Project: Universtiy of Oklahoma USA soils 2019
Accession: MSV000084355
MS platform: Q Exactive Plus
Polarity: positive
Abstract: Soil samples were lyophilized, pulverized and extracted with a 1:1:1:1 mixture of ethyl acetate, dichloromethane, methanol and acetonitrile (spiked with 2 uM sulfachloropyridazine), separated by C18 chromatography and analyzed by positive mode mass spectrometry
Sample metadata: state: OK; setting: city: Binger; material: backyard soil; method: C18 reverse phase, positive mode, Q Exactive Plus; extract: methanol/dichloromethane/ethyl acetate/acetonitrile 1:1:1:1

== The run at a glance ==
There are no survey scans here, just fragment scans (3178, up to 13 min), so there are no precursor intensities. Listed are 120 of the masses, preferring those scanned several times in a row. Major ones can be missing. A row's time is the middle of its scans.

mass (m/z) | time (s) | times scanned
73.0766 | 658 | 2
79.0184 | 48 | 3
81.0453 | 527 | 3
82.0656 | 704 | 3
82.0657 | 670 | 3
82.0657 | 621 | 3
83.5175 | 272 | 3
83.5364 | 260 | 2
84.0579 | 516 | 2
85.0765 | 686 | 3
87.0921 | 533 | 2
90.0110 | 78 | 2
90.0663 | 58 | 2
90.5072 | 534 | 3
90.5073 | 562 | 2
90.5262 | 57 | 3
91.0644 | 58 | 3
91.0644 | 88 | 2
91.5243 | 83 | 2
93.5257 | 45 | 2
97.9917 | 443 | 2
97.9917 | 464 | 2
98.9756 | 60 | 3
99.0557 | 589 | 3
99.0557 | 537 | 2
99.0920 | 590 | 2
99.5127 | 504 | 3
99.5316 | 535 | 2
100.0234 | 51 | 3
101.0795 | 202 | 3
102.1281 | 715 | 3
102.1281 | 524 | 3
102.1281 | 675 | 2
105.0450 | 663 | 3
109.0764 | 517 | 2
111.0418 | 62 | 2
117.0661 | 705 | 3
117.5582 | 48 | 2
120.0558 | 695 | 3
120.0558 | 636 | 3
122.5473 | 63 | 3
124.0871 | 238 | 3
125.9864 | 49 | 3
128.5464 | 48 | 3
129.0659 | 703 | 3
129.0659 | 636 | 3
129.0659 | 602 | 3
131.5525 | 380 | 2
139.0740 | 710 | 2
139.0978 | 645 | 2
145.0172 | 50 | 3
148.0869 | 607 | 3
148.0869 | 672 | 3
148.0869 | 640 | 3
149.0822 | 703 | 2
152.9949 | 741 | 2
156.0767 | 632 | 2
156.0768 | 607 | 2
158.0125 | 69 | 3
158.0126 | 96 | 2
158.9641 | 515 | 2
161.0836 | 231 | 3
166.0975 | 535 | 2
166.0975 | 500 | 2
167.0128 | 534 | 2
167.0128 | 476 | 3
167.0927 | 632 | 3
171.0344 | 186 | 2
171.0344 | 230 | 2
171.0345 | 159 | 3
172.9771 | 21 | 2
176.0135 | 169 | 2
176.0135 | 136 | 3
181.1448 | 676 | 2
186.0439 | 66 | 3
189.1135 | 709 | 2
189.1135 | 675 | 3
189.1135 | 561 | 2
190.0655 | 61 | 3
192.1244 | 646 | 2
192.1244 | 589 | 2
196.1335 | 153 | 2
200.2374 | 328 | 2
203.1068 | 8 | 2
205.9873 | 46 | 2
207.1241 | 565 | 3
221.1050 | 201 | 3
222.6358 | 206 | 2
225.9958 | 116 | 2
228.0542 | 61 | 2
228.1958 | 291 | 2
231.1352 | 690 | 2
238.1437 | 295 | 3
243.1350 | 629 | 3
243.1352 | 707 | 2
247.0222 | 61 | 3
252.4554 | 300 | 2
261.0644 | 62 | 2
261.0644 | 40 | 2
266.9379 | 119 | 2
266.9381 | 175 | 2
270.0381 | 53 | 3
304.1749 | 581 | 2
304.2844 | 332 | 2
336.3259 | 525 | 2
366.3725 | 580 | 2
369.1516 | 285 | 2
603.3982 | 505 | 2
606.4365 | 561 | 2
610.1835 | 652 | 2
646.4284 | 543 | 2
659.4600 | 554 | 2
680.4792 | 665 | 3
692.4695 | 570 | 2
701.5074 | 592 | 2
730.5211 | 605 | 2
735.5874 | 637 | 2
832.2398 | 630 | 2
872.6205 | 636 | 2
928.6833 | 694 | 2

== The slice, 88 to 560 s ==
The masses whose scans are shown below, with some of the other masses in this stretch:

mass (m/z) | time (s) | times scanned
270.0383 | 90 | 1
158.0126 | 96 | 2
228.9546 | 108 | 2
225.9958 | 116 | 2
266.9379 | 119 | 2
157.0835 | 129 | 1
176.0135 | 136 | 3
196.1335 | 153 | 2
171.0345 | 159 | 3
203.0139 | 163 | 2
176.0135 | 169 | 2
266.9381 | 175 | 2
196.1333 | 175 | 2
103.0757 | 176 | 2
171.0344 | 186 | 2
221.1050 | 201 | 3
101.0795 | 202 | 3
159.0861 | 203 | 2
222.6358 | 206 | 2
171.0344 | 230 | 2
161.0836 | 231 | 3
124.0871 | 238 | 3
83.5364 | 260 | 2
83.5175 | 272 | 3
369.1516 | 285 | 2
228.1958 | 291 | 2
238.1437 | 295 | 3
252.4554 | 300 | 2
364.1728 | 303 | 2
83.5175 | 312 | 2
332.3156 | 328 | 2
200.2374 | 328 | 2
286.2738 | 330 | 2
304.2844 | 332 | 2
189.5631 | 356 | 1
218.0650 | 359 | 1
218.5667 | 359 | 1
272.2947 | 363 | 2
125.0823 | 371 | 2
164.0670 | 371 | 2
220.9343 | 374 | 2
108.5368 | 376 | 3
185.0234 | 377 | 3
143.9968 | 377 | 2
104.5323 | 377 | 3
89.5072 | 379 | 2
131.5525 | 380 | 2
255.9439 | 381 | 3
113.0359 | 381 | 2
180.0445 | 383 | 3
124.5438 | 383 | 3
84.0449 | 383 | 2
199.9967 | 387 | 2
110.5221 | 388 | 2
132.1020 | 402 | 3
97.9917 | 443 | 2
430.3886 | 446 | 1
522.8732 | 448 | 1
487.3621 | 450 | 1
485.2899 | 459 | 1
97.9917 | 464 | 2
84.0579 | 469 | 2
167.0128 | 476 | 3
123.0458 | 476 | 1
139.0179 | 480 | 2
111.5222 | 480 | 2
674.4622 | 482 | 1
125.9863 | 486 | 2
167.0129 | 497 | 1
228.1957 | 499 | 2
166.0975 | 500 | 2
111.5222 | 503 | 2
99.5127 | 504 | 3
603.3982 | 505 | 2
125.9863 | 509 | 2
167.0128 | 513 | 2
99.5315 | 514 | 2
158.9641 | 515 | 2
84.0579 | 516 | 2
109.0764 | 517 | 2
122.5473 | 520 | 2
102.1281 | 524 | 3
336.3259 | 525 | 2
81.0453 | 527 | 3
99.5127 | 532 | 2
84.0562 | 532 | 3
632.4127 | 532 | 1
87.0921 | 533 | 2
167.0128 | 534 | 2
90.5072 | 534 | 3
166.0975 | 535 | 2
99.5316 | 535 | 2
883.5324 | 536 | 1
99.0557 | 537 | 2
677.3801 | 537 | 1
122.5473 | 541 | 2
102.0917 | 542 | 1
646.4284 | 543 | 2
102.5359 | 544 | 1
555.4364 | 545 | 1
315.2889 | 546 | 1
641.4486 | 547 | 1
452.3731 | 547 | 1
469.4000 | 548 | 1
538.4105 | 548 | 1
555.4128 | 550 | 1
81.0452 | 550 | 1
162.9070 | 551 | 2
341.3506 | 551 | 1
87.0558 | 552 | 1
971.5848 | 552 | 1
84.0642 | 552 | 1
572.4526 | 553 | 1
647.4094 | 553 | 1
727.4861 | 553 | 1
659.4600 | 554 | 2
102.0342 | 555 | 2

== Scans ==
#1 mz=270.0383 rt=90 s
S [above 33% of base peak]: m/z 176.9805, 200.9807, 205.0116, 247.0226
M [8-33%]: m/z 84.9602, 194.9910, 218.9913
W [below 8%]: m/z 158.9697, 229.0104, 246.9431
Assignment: Likely metal adduct ion. Confidence 0.69.

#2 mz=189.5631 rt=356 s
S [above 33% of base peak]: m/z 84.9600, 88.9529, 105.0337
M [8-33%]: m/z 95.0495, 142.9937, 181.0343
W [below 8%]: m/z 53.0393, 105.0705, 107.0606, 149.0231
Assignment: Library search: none. No formula scored well.

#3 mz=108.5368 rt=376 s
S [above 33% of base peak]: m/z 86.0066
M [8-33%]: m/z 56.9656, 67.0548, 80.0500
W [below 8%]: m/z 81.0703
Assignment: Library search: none. No formula scored well.

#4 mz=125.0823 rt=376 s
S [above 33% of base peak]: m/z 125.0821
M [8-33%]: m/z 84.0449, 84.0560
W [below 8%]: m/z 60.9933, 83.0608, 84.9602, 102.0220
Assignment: Composition C5H9N4+; not identified further.

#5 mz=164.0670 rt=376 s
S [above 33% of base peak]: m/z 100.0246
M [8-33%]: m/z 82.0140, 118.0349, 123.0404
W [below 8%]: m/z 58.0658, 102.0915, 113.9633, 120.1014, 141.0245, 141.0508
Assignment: Likely magnesium adduct ion: MgC6H10N3O+. Confidence 0.56.

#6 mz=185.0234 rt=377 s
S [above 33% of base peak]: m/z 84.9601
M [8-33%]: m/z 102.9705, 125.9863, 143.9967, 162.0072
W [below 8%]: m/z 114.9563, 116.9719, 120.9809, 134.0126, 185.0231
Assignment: Likely calcium adduct ion: CaC5H9N2O3+. Confidence 0.93.

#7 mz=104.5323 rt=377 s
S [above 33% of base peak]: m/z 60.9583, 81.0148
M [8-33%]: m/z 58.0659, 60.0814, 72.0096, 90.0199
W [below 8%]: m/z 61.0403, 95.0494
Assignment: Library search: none. No formula scored well.

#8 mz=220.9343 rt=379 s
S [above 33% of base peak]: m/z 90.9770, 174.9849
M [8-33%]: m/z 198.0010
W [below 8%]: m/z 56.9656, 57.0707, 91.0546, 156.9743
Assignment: Likely inorganic or metal-containing ion. Confidence 0.80.

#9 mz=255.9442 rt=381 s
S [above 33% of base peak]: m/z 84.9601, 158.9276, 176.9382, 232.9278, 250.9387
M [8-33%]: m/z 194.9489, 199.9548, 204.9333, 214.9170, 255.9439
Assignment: Likely inorganic or metal-containing ion. Confidence 0.80.

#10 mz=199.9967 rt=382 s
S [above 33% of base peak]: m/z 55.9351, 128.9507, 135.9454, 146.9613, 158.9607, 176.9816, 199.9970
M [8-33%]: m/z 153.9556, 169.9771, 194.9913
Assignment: Likely inorganic or metal-containing ion. Confidence 0.80.

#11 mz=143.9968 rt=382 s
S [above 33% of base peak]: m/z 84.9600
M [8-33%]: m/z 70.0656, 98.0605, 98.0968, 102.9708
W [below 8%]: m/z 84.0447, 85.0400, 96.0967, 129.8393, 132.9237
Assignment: Likely inorganic or metal-containing ion. This scan alone may not settle the call. Confidence 0.70.

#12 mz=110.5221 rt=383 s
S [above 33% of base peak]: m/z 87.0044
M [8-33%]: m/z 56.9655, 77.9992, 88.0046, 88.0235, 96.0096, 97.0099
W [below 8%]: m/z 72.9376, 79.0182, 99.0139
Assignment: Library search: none. No formula scored well.

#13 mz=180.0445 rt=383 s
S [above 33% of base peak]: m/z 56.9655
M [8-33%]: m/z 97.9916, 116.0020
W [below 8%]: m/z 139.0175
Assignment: Likely calcium adduct ion: CaC6H10N3O+. Confidence 0.90.

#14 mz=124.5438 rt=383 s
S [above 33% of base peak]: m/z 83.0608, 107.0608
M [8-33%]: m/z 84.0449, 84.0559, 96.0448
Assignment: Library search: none. No formula scored well.

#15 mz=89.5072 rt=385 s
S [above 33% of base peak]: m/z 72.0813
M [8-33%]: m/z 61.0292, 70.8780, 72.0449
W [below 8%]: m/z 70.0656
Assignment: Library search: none. No formula scored well.

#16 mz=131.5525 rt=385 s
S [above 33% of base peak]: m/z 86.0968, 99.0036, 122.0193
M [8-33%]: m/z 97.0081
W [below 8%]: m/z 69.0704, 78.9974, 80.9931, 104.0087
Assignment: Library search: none. No formula scored well.

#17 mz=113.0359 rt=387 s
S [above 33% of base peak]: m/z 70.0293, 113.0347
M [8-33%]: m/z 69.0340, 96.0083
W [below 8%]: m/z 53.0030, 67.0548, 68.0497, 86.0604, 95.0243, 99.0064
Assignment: [M+H]+ of C4H4N2O2; best candidate, uncertain: Uracil, O=c1cc[nH]c(=O)[nH]1. Confidence 0.52.
Assigned peaks:
70.0293 C3H4NO+ (HNCO lost)
95.0243 C4H3N2O+ (H2O lost)
96.0083 C4H2NO2+ (NH3 lost)
113.0347 C4H5N2O2+ precursor
Candidates for C4H4N2O2 [M+H]+, with the chance of each:
Uracil, O=c1cc[nH]c(=O)[nH]1 (0.52)
other (0.48)

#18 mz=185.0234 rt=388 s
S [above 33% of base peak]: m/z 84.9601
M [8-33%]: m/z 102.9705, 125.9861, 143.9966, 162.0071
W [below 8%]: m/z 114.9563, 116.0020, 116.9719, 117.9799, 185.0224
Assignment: Likely calcium adduct ion: CaC5H9N2O3+. Confidence 0.93.

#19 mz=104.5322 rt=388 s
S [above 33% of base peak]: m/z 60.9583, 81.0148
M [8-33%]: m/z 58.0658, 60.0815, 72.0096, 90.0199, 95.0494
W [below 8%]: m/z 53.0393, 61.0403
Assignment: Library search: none. No formula scored well.

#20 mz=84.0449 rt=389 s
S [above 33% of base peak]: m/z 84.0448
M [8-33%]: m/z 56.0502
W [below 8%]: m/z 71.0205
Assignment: Composition C4H6NO+; not identified further. This scan alone may not settle the call. Confidence 0.96.
Assigned peaks:
56.0502 C3H6N+ (CO lost)
84.0448 C4H6NO+ precursor

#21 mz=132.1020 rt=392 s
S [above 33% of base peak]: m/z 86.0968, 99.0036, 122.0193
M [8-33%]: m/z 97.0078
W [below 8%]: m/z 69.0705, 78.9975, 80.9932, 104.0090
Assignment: Ion C6H14NO2+, likely [M+H]+ of C6H13NO2; structure open. Some main peaks are unassigned, so the spectrum may be mixed.

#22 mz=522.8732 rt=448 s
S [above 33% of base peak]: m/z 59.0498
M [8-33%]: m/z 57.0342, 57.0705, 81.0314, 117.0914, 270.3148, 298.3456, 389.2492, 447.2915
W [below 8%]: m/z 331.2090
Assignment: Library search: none. No formula scored well. Small ions: 59.0498 C3H7O+, 57.0705 C4H9+, 57.0342 C3H5O+.

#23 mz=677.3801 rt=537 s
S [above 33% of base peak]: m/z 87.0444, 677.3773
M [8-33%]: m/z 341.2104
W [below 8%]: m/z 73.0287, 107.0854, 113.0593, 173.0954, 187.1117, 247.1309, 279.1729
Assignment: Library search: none. No formula scored well. Small ions: 87.0444 C4H7O2+, 73.0287 C3H5O2+.

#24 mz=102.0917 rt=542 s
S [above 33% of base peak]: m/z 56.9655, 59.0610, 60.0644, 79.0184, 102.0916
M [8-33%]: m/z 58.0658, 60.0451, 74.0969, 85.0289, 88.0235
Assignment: Composition C5H12NO+; not identified further.

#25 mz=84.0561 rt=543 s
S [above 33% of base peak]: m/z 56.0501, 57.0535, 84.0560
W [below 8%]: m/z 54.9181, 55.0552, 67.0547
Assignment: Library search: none. No formula scored well. Small ions: 67.0547 C5H7+, 56.0501 C3H6N+, 55.0552 C4H7+.

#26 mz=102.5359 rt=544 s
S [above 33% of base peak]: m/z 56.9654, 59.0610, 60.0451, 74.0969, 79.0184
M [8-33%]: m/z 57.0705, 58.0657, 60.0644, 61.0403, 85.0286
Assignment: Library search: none. No formula scored well.

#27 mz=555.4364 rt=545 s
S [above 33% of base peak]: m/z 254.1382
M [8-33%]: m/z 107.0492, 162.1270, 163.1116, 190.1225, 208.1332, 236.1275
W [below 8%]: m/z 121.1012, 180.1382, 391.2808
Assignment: Ion formula probably C31H59N2O6+. Confidence 0.57.
Assigned peaks:
107.0492 C7H7O+
121.1012 C9H13+
162.1270 C11H16N+
163.1116 C11H15O+
180.1382 C11H18NO+
190.1225 C12H16NO+
208.1332 C12H18NO2+
236.1275 C13H18NO3+
254.1382 C13H20NO4+
391.2808 C19H39N2O6+

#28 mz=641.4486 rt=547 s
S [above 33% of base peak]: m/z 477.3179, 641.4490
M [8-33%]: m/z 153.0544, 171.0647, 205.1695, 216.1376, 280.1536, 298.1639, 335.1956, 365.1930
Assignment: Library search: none. No formula scored well.

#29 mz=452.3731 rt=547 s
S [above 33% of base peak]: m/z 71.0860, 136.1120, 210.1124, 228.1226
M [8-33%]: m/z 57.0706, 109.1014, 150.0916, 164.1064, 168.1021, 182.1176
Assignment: Ion formula probably C27H50NO4+. Confidence 0.76.
Assigned peaks:
57.0706 C4H9+
71.0860 C5H11+
109.1014 C8H13+
136.1120 C9H14N+
150.0916 C9H12NO+
164.1064 C10H14NO+
168.1021 C9H14NO2+
182.1176 C10H16NO2+
210.1124 C11H16NO3+
228.1226 C11H18NO4+

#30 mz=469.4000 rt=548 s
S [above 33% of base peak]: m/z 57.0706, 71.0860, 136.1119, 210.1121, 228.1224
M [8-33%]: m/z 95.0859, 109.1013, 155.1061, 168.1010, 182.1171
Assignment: Ion formula probably C27H53N2O4+. Confidence 0.56.
Assigned peaks:
57.0706 C4H9+
71.0860 C5H11+
95.0859 C7H11+
109.1013 C8H13+
136.1119 C9H14N+
155.1061 C9H15O2+
168.1010 C9H14NO2+
182.1171 C10H16NO2+
210.1121 C11H16NO3+
228.1224 C11H18NO4+

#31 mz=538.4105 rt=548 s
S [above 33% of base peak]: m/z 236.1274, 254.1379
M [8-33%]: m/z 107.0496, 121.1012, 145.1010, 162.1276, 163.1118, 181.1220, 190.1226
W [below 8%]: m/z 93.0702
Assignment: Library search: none. Tentative formulas, best first: C31H56NO6+, score 0.77. Assuming C31H56NO6+: fragments: 254.1379 C13H20NO4+, 236.1274 C13H18NO3+, 190.1226 C12H16NO+, 181.1220 C11H17O2+, 163.1118 C11H15O+, 162.1276 C11H16N+, 145.1010 C11H13+, 121.1012 C9H13+, 107.0496 C7H7O+, 93.0702 C7H9+.

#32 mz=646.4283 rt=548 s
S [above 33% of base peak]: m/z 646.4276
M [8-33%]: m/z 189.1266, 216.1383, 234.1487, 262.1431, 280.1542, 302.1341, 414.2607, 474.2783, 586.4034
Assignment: Ion C35H61NNaO8+, likely [M+Na]+ of C35H61NO8; structure open. This scan alone may not settle the call. Confidence 0.70.
Assigned peaks:
216.1383 C14H18NO+
234.1487 C14H20NO2+
414.2607 C23H37NNaO4+
646.4276 C35H61NNaO8+ precursor

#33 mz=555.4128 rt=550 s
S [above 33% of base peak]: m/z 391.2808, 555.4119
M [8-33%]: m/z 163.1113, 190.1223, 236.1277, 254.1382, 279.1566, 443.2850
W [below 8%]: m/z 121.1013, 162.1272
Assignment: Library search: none. No formula scored well. Small ions: 121.1013 C9H13+.

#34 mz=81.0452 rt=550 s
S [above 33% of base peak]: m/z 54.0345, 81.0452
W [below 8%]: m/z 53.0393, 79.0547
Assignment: Ion C4H5N2+, likely [M+H]+ of C4H4N2; structure open. Confidence 0.75.
Assigned peaks:
54.0345 C3H4N+ (HCN lost)
81.0452 C4H5N2+ precursor
Candidates for C4H4N2 [M+H]+, with the chance of each:
Pyrazine, c1cnccn1 (0.22)
Pyrimidine, c1cncnc1 (0.16)
Pyridazine, c1ccnnc1 (0.05)
other (0.57)

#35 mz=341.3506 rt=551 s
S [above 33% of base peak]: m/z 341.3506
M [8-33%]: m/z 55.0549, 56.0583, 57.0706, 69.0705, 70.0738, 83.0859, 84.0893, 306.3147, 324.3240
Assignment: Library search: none. No formula scored well. Neutral losses: NH3 to 324.3240, H2O + NH3 to 306.3147. Small ions: 83.0859 C6H11+, 69.0705 C5H9+, 57.0706 C4H9+, 55.0549 C4H7+.

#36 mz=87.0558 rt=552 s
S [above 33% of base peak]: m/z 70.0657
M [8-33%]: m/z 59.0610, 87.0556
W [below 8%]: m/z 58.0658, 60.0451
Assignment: Ion formula probably C3H7N2O+. This spectrum alone may not be enough to confirm it.

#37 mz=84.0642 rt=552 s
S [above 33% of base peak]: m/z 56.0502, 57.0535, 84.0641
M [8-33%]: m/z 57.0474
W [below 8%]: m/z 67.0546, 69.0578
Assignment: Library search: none. No formula scored well. Neutral losses: HCN to 57.0535.

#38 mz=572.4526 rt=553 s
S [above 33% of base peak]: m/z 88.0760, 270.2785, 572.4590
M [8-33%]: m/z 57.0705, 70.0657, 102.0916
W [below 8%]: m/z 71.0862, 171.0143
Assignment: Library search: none. Tentative formulas, best first: C32H62NO7+, score 0.75. Assuming C32H62NO7+: fragments: 270.2785 C17H36NO+, 102.0916 C5H12NO+, 88.0760 C4H10NO+, 71.0862 C5H11+, 70.0657 C4H8N+, 57.0705 C4H9+.

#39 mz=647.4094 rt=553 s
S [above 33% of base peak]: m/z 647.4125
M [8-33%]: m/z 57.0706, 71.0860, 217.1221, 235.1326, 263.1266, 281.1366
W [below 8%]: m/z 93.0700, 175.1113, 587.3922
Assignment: Ion formula probably C35H60NaO9+. This scan alone may not settle the call. Confidence 0.72.
Assigned peaks:
57.0706 C4H9+
71.0860 C5H11+
93.0700 C7H9+
175.1113 C12H15O+
217.1221 C14H17O2+
235.1326 C14H19O3+
281.1366 C13H22NaO5+
587.3922 C33H56NaO7+ (C2H4O2 lost)
647.4125 C35H60NaO9+ precursor

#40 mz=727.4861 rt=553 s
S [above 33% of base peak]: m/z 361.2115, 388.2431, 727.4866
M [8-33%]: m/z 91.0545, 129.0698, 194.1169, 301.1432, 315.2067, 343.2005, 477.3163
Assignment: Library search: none. Tentative formulas, best first: C40H68N2NaO8+, score 0.10. Small ions: 129.0698 C10H9+, 91.0545 C7H7+.

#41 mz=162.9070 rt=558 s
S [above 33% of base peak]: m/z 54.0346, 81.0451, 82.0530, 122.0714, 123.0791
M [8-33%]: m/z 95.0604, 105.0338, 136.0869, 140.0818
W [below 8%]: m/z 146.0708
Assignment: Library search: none. No formula scored well.

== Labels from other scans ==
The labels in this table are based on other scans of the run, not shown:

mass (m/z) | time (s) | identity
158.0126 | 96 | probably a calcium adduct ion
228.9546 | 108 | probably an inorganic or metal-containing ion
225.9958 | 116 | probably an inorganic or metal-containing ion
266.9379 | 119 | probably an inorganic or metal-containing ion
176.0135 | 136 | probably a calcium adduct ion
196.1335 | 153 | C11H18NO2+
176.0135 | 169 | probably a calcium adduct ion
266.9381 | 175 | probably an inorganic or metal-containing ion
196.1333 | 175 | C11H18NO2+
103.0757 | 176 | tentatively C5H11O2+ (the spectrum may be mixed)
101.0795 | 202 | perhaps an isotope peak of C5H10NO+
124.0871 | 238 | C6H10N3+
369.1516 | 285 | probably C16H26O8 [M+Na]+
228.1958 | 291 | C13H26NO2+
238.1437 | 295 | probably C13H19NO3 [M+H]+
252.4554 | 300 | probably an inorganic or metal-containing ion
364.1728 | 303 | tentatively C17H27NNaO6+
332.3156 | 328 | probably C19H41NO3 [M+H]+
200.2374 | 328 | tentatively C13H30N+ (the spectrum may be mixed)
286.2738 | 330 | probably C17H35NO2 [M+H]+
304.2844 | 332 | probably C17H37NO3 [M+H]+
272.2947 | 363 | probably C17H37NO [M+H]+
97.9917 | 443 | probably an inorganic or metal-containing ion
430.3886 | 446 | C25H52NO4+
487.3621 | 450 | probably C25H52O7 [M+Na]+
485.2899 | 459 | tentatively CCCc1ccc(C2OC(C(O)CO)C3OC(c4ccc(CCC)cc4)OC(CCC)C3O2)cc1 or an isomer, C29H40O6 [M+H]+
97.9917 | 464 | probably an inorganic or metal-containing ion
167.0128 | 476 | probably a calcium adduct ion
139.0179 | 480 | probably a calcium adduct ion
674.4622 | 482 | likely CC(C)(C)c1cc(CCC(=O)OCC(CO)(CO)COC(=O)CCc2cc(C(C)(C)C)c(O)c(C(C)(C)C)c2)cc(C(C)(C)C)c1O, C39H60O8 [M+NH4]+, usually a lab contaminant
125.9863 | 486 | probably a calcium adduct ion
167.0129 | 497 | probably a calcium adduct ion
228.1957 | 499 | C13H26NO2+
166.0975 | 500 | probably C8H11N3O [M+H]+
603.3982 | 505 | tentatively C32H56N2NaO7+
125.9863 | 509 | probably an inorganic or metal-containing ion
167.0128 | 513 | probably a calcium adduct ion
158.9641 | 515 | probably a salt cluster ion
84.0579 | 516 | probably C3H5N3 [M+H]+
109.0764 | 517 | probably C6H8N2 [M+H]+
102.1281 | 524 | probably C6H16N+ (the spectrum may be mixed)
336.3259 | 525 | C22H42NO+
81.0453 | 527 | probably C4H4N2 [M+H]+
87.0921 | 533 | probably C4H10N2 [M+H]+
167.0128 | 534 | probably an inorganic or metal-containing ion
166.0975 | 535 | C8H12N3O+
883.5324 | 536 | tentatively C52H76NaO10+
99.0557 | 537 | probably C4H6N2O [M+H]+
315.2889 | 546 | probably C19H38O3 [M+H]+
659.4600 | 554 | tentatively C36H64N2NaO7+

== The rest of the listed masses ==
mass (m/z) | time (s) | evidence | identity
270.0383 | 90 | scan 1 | probably a metal adduct ion
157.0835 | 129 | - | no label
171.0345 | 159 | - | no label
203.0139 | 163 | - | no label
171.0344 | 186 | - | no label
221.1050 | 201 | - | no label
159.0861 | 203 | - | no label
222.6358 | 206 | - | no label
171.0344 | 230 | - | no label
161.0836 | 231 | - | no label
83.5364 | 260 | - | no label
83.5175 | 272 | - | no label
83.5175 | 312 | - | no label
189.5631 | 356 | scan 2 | no label
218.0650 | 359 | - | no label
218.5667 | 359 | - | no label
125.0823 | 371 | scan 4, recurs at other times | probably C5H9N4+ (perhaps background, or a peak's tail)
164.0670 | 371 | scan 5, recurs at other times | probably a magnesium adduct ion (perhaps background, or a peak's tail)
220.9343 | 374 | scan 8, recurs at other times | probably an inorganic or metal-containing ion (perhaps background, or a peak's tail)
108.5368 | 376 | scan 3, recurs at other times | no label (perhaps background, or a peak's tail)
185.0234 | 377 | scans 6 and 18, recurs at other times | probably a calcium adduct ion (perhaps background, or a peak's tail)
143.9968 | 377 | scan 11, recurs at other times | probably an inorganic or metal-containing ion (perhaps background, or a peak's tail)
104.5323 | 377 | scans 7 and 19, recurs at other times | no label (perhaps background, or a peak's tail)
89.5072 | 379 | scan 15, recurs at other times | no label (perhaps background, or a peak's tail)
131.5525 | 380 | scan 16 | no label
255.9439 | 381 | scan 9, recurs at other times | probably an inorganic or metal-containing ion (perhaps background, or a peak's tail)
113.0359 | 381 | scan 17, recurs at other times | tentatively Uracil, C4H4N2O2 [M+H]+ (perhaps background, or a peak's tail)
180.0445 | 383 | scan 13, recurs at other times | probably a calcium adduct ion (perhaps background, or a peak's tail)
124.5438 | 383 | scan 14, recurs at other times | no label (perhaps background, or a peak's tail)
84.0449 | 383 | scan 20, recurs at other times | probably C4H6NO+ (perhaps background, or a peak's tail)
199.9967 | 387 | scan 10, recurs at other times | probably an inorganic or metal-containing ion (perhaps background, or a peak's tail)
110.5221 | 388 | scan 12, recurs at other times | no label (perhaps background, or a peak's tail)
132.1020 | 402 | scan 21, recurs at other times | probably C6H13NO2 [M+H]+ (the spectrum may be mixed) (perhaps background, or a peak's tail)
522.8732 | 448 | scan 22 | no label
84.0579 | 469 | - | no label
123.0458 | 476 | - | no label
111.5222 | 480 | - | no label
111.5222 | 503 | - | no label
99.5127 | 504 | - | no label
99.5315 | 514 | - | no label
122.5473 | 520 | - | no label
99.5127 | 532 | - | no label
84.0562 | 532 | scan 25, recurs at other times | no label (perhaps background, or a peak's tail)
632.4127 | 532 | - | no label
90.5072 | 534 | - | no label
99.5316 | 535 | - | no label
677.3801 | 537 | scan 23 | no label
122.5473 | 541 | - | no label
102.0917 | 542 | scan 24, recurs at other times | probably C5H12NO+ (perhaps background, or a peak's tail)
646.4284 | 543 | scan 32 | probably C35H61NO8 [M+Na]+
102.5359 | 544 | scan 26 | no label
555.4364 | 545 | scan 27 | tentatively C31H59N2O6+
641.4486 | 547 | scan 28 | no label
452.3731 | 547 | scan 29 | tentatively C27H50NO4+
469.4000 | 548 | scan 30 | tentatively C27H53N2O4+
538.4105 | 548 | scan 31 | no label
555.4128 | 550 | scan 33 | no label
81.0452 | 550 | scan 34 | probably C4H4N2 [M+H]+
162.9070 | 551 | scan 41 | no label
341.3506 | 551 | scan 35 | no label
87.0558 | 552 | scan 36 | tentatively C3H7N2O+
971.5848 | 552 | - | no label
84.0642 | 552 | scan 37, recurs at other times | no label (perhaps background, or a peak's tail)
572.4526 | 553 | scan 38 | no label
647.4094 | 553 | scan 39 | tentatively C35H60NaO9+
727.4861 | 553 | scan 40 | no label
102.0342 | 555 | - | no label